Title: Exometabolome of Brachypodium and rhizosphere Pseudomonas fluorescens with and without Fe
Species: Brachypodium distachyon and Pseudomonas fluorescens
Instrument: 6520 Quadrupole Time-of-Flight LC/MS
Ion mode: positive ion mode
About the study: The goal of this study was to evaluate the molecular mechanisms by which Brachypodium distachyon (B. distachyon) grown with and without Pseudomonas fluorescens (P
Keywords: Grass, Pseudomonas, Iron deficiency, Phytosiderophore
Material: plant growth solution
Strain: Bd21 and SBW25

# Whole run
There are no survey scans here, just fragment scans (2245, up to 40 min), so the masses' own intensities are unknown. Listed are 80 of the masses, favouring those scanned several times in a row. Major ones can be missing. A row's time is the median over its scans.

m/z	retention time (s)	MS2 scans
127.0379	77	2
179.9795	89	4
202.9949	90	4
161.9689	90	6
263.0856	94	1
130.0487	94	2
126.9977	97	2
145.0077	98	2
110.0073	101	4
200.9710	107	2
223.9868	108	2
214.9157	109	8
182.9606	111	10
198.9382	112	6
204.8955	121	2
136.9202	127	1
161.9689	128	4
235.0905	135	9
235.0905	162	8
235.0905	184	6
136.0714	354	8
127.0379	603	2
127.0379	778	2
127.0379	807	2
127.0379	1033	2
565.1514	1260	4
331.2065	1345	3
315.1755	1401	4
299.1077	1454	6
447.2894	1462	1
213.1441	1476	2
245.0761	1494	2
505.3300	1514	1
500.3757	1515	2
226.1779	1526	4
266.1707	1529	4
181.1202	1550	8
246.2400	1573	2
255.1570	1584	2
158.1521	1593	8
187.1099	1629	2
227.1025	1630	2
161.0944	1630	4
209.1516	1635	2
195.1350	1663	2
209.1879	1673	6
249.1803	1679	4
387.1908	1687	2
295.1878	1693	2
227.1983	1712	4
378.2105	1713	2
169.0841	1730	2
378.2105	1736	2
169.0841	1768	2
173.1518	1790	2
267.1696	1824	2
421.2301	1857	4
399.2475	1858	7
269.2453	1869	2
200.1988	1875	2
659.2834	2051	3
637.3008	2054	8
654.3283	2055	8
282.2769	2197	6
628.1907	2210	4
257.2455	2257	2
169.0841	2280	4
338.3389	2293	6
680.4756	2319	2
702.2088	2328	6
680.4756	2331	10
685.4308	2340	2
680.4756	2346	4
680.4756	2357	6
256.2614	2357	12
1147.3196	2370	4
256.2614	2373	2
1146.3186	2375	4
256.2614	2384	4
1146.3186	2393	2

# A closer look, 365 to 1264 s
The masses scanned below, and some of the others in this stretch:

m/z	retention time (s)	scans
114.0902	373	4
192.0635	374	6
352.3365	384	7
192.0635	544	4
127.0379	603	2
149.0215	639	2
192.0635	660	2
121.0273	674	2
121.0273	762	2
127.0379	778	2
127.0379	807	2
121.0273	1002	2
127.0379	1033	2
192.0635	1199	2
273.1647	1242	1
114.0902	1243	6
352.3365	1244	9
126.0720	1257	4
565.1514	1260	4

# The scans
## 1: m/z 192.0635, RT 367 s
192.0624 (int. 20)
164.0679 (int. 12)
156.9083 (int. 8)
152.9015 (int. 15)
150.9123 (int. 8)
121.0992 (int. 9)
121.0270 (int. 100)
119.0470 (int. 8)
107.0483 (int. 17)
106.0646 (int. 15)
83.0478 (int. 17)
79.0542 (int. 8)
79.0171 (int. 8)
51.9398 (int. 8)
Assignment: Likely formula C10H9NO3 ([M+H]+, ion C10H10NO3+). Estimated probability 0.82.
Peak assignments:
- m/z 79.0171 C5H3O+
- m/z 79.0542 C6H7+
- m/z 83.0478 C5H7O+
- m/z 106.0646 C7H8N+ loss of C3H2O3
- m/z 107.0483 C7H7O+ loss of C3H3NO2
- m/z 121.0270 C7H5O2+ loss of C3H5NO
- m/z 192.0624 C10H10NO3+ precursor

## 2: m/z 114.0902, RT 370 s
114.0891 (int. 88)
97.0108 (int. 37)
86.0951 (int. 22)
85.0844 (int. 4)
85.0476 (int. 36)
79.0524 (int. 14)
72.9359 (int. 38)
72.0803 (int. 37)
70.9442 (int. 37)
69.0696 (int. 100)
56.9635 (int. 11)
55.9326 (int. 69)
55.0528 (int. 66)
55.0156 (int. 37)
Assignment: Likely formula C6H11NO ([M+H]+, ion C6H12NO+).

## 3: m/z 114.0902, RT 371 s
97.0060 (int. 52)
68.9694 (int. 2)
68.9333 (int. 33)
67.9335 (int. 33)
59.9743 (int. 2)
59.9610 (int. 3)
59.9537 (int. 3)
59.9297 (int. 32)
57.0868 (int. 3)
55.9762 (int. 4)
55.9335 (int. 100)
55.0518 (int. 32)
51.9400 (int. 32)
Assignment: Tentative composition C6H12NO+. Some main peaks are unassigned, so the spectrum may be mixed.

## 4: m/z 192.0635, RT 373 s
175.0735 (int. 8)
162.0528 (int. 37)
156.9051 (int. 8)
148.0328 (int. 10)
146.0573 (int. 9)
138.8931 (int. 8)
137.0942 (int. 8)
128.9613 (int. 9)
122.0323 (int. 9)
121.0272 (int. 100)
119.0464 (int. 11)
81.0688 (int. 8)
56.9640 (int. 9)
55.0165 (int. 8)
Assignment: Likely formula C10H9NO3 ([M+H]+, ion C10H10NO3+). Estimated probability 0.80.
Peak assignments:
- m/z 55.0165 C3H3O+
- m/z 121.0272 C7H5O2+ loss of C3H5NO
- m/z 162.0528 C9H8NO2+ loss of CH2O

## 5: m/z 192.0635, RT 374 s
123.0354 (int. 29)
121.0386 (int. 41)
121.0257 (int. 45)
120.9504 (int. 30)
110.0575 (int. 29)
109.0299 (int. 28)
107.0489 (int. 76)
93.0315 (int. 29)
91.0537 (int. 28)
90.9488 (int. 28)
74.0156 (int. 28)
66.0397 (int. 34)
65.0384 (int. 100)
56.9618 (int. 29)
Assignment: Tentative composition C10H10NO3+. A better scan would help confirm this. Some main peaks are unassigned, so the spectrum may be mixed.

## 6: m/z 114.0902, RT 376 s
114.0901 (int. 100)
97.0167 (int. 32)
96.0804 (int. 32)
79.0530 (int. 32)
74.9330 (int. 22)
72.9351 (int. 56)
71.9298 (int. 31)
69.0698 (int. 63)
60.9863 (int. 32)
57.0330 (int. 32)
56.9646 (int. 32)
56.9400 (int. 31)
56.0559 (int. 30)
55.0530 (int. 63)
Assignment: Likely formula C6H11NO ([M+H]+, ion C6H12NO+).

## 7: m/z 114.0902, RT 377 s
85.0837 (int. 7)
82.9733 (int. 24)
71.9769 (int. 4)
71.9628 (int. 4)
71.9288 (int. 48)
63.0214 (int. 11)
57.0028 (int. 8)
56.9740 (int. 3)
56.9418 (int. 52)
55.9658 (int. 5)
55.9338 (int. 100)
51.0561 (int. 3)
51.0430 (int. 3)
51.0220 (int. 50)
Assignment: Likely inorganic or metal-containing ion. Estimated probability 0.80.

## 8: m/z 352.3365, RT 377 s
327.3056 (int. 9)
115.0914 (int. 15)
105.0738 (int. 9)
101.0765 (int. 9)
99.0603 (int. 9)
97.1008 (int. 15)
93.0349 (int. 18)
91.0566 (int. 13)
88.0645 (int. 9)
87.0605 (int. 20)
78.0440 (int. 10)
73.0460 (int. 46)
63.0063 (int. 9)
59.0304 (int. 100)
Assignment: By mass alone: 97.1008 C7H13+. No confident formula. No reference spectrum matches.

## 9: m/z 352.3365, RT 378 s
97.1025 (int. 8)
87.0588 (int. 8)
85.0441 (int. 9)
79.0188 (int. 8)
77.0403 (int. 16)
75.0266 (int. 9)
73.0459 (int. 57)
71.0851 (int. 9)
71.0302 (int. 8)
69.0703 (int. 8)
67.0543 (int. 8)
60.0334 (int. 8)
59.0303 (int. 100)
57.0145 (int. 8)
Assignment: By mass alone: 71.0851 C5H11+, 69.0703 C5H9+, 67.0543 C5H7+. No confident formula. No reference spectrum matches.

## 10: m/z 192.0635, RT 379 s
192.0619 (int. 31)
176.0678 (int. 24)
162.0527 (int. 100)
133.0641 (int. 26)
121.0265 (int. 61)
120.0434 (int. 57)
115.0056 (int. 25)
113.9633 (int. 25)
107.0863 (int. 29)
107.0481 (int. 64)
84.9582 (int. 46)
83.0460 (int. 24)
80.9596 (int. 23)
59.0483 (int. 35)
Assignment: Tentative composition C10H10NO3+.

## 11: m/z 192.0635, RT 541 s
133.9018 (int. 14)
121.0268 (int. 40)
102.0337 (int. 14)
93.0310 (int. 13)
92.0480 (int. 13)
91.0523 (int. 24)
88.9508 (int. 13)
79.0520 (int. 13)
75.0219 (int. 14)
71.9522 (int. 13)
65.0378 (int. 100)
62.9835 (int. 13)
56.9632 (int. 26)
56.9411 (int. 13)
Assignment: Likely formula C10H9NO3 ([M+H]+, ion C10H10NO3+). Estimated probability 0.91.
Peak assignments:
- m/z 65.0378 C5H5+
- m/z 92.0480 C6H6N+
- m/z 102.0337 C7H4N+ loss of C3H6O3
- m/z 121.0268 C7H5O2+ loss of C3H5NO

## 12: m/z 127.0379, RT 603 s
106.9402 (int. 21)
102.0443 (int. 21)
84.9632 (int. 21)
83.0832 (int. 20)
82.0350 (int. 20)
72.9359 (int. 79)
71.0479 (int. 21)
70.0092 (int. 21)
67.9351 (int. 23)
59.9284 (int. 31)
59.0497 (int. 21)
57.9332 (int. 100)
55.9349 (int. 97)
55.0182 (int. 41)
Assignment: Tentative composition C6H7O3+. Some main peaks are unassigned, so the spectrum may be mixed.

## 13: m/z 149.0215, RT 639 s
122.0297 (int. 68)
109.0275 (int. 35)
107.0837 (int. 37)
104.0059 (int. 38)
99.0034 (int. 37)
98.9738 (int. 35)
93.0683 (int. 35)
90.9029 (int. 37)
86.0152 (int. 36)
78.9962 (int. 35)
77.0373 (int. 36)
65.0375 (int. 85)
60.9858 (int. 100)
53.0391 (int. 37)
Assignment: Tentative composition C8H5O3+. A better scan would help confirm this. Some main peaks are unassigned, so the spectrum may be mixed.

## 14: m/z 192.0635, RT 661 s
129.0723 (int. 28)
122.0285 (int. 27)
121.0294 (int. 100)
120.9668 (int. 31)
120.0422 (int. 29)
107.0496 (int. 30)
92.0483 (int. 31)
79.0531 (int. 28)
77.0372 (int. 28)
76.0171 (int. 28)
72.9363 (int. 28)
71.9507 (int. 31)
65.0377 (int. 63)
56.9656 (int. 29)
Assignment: Tentative composition C10H10NO3+. A better scan would help confirm this.

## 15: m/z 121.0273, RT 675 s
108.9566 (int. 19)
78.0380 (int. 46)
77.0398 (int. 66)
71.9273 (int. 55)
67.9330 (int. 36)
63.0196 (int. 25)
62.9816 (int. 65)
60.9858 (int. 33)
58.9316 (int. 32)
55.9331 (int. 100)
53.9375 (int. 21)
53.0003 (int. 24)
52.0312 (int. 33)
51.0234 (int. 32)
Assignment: Tentative composition C7H5O2+. A better scan would help confirm this. Some main peaks are unassigned, so the spectrum may be mixed.

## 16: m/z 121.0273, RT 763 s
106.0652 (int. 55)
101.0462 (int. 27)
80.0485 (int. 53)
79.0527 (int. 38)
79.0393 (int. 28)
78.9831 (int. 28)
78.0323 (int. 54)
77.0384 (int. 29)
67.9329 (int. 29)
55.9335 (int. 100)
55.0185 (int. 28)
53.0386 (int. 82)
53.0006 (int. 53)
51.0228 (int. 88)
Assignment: Likely formula C7H4O2 ([M+H]+, ion C7H5O2+). Some main peaks are unassigned, so the spectrum may be mixed.

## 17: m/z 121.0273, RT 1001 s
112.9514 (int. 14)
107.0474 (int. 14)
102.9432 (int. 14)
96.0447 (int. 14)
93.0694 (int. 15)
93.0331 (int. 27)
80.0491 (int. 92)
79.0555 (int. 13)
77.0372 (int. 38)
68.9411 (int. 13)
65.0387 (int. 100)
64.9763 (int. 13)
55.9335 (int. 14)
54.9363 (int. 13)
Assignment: Likely formula C7H4O2 ([M+H]+, ion C7H5O2+). Some main peaks are unassigned, so the spectrum may be mixed.

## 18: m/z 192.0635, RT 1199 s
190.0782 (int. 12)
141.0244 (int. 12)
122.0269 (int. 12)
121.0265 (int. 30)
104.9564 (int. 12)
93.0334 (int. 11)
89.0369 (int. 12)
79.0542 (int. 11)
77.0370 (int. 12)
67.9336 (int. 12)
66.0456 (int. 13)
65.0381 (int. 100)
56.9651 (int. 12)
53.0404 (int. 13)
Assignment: The ion is C10H10NO3+. Estimated probability 0.96.
Peak assignments:
- m/z 65.0381 C5H5+
- m/z 77.0370 C6H5+
- m/z 79.0542 C6H7+
- m/z 89.0369 C7H5+
- m/z 93.0334 C6H5O+ loss of C4H5NO2
- m/z 121.0265 C7H5O2+ loss of C3H5NO

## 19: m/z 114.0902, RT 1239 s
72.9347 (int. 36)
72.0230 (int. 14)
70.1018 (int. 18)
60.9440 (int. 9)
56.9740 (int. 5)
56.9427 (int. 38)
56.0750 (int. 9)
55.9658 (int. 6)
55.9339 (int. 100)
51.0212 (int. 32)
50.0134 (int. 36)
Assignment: Tentative composition C6H12NO+. Some main peaks are unassigned, so the spectrum may be mixed.

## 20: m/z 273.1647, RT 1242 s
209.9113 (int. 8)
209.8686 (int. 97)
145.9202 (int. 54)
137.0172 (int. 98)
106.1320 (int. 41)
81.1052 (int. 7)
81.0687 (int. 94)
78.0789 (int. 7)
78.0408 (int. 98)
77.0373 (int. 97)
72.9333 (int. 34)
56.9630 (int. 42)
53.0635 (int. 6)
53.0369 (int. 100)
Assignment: By mass alone: 81.0687 C6H9+, 77.0373 C6H5+. No confident formula. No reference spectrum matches.

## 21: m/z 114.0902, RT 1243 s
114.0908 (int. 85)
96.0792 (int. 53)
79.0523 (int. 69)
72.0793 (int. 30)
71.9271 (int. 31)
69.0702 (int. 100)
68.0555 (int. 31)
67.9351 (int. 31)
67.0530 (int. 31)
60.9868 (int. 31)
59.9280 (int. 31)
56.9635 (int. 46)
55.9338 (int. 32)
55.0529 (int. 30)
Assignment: The ion is C6H12NO+. A better scan would help confirm this.

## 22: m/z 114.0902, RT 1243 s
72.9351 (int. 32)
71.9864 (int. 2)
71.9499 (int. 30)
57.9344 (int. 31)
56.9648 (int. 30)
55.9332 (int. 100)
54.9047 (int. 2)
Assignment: Likely inorganic or metal-containing ion. Estimated probability 0.80.

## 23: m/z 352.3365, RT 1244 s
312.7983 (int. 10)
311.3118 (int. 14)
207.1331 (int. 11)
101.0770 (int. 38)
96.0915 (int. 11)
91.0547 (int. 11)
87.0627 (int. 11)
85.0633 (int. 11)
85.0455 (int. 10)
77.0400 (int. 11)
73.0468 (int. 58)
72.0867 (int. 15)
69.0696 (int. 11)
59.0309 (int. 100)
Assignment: By mass alone: 69.0696 C5H9+. No confident formula. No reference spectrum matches.

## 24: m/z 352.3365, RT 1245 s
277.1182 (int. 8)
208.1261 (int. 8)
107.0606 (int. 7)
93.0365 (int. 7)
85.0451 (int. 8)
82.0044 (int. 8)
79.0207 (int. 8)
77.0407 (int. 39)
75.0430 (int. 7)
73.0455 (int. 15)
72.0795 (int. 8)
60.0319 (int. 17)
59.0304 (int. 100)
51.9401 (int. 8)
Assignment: By mass alone: 75.0430 C3H7O2+, 72.0795 C4H10N+. No confident formula. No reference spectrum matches.

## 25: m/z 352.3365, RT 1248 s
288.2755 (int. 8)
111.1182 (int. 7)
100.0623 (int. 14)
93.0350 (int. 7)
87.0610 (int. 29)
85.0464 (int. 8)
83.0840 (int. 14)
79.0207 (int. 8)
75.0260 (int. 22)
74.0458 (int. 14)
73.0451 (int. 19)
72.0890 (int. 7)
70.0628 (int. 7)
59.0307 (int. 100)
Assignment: By mass alone: 83.0840 C6H11+. No confident formula. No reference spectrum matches.

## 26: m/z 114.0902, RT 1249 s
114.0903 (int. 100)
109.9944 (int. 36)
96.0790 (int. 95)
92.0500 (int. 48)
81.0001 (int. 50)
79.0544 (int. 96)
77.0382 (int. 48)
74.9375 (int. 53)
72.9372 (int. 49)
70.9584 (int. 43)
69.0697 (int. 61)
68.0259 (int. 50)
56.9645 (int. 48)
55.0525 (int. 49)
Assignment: Likely formula C6H11NO ([M+H]+, ion C6H12NO+). Some main peaks are unassigned, so the spectrum may be mixed.

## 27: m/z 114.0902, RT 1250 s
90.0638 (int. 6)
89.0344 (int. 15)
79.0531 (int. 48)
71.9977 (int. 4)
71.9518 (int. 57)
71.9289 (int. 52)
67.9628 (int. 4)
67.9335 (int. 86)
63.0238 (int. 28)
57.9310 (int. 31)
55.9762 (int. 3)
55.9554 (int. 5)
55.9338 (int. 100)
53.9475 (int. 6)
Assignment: Tentative composition C6H12NO+. Some main peaks are unassigned, so the spectrum may be mixed.

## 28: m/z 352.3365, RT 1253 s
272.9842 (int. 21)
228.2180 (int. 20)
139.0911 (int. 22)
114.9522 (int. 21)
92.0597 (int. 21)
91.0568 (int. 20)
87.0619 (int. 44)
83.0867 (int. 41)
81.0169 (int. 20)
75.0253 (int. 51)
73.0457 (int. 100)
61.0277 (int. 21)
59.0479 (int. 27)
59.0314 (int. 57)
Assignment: By mass alone: 61.0277 C2H5O2+, 59.0479 C3H7O+. No confident formula. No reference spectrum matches.

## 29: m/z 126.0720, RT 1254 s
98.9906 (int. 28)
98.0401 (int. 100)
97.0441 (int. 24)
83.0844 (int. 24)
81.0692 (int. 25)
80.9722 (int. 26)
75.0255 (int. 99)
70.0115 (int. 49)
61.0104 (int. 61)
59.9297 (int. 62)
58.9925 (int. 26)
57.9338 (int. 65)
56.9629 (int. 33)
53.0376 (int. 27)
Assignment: Likely inorganic or metal-containing ion. A better scan would help confirm this. Estimated probability 0.72.

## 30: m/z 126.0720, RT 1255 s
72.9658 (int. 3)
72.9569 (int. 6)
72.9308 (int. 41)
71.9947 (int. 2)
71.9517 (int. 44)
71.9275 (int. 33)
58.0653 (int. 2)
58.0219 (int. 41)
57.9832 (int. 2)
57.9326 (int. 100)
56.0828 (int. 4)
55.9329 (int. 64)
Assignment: Likely inorganic or metal-containing ion. A better scan would help confirm this. Estimated probability 0.71.

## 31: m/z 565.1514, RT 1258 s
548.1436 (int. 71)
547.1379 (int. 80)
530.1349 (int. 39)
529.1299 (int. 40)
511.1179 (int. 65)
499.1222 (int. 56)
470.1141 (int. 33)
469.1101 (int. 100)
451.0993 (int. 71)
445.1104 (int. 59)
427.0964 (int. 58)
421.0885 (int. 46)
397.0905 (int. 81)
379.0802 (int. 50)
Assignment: Isoschaftoside, O=c1cc(-c2ccc(O)cc2)oc2c(C3OC(CO)C(O)C(O)C3O)c(O)c(C3OCC(O)C(O)C3O)c(O)c12 or a close isomer (C26H28O14, [M+H]+). Estimated probability 0.95.
Peak assignments:
- m/z 397.0905 C21H17O8+
- m/z 421.0885 C23H17O8+
- m/z 427.0964 C22H19O9+
- m/z 445.1104 C22H21O10+
- m/z 451.0993 C24H19O9+
- m/z 469.1101 C24H21O10+
- m/z 499.1222 C25H23O11+
- m/z 511.1179 C26H23O11+ loss of 3 H2O
- m/z 529.1299 C26H25O12+ loss of 2 H2O
- m/z 530.1349 C26H26O12+•
- m/z 547.1379 C26H27O13+ loss of H2O

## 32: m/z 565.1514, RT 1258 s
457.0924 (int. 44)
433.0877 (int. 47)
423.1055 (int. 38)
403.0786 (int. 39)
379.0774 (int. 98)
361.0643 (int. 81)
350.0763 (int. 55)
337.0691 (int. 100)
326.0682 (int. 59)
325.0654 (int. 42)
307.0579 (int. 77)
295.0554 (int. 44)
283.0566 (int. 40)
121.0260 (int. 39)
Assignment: [M+H]+ of C26H28O14; probably Schaftoside, O=c1cc(-c2ccc(O)cc2)oc2c(C3OCC(O)C(O)C3O)c(O)c(C3OC(CO)C(O)C(O)C3O)c(O)c12 or a near isomer.

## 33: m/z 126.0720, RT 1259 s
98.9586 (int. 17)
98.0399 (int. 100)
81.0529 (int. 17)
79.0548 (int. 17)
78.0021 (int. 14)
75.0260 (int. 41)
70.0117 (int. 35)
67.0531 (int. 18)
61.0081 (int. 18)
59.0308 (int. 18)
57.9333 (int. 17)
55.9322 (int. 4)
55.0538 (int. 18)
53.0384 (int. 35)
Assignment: Neutral losses: C2H4 to 98.0399. No confident formula. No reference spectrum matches.

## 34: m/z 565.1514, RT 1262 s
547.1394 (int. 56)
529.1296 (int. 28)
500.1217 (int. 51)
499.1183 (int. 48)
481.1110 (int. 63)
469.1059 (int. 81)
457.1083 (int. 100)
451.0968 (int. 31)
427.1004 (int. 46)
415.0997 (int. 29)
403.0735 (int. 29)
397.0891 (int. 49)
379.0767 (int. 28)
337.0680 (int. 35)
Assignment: Neutral losses: H2O to 547.1394, 2 H2O to 529.1296. No confident formula. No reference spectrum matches.

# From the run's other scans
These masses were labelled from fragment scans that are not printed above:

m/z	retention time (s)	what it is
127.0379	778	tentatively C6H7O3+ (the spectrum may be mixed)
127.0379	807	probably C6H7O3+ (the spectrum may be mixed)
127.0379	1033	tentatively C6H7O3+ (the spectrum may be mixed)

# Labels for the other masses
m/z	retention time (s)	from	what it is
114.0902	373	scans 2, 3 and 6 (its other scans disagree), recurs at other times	probably C6H11NO [M+H]+ (perhaps background, or a peak's tail)
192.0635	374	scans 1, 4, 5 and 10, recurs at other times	probably C10H9NO3 [M+H]+ (perhaps background, or a peak's tail)
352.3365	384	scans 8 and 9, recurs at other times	unlabelled (perhaps background, or a peak's tail)
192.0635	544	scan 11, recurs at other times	probably C10H9NO3 [M+H]+ (perhaps background, or a peak's tail)
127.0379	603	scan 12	tentatively C6H7O3+ (the spectrum may be mixed)
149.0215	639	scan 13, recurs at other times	tentatively C8H5O3+ (the spectrum may be mixed) (perhaps background, or a peak's tail)
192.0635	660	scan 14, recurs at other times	tentatively C10H10NO3+ (perhaps background, or a peak's tail)
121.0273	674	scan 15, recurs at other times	tentatively C7H5O2+ (the spectrum may be mixed) (perhaps background, or a peak's tail)
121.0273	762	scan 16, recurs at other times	probably C7H4O2 [M+H]+ (the spectrum may be mixed) (perhaps background, or a peak's tail)
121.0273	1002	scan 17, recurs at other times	probably C7H4O2 [M+H]+ (the spectrum may be mixed) (perhaps background, or a peak's tail)
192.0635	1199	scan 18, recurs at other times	C10H10NO3+ (perhaps background, or a peak's tail)
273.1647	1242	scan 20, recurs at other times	unlabelled (perhaps background, or a peak's tail)
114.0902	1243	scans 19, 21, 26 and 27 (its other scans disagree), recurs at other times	probably C6H11NO [M+H]+ (the spectrum may be mixed) (perhaps background, or a peak's tail)
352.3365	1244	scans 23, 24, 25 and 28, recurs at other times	unlabelled (perhaps background, or a peak's tail)
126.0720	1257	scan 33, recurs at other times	unlabelled (perhaps background, or a peak's tail)
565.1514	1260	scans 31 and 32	Isoschaftoside or an isomer, C26H28O14 [M+H]+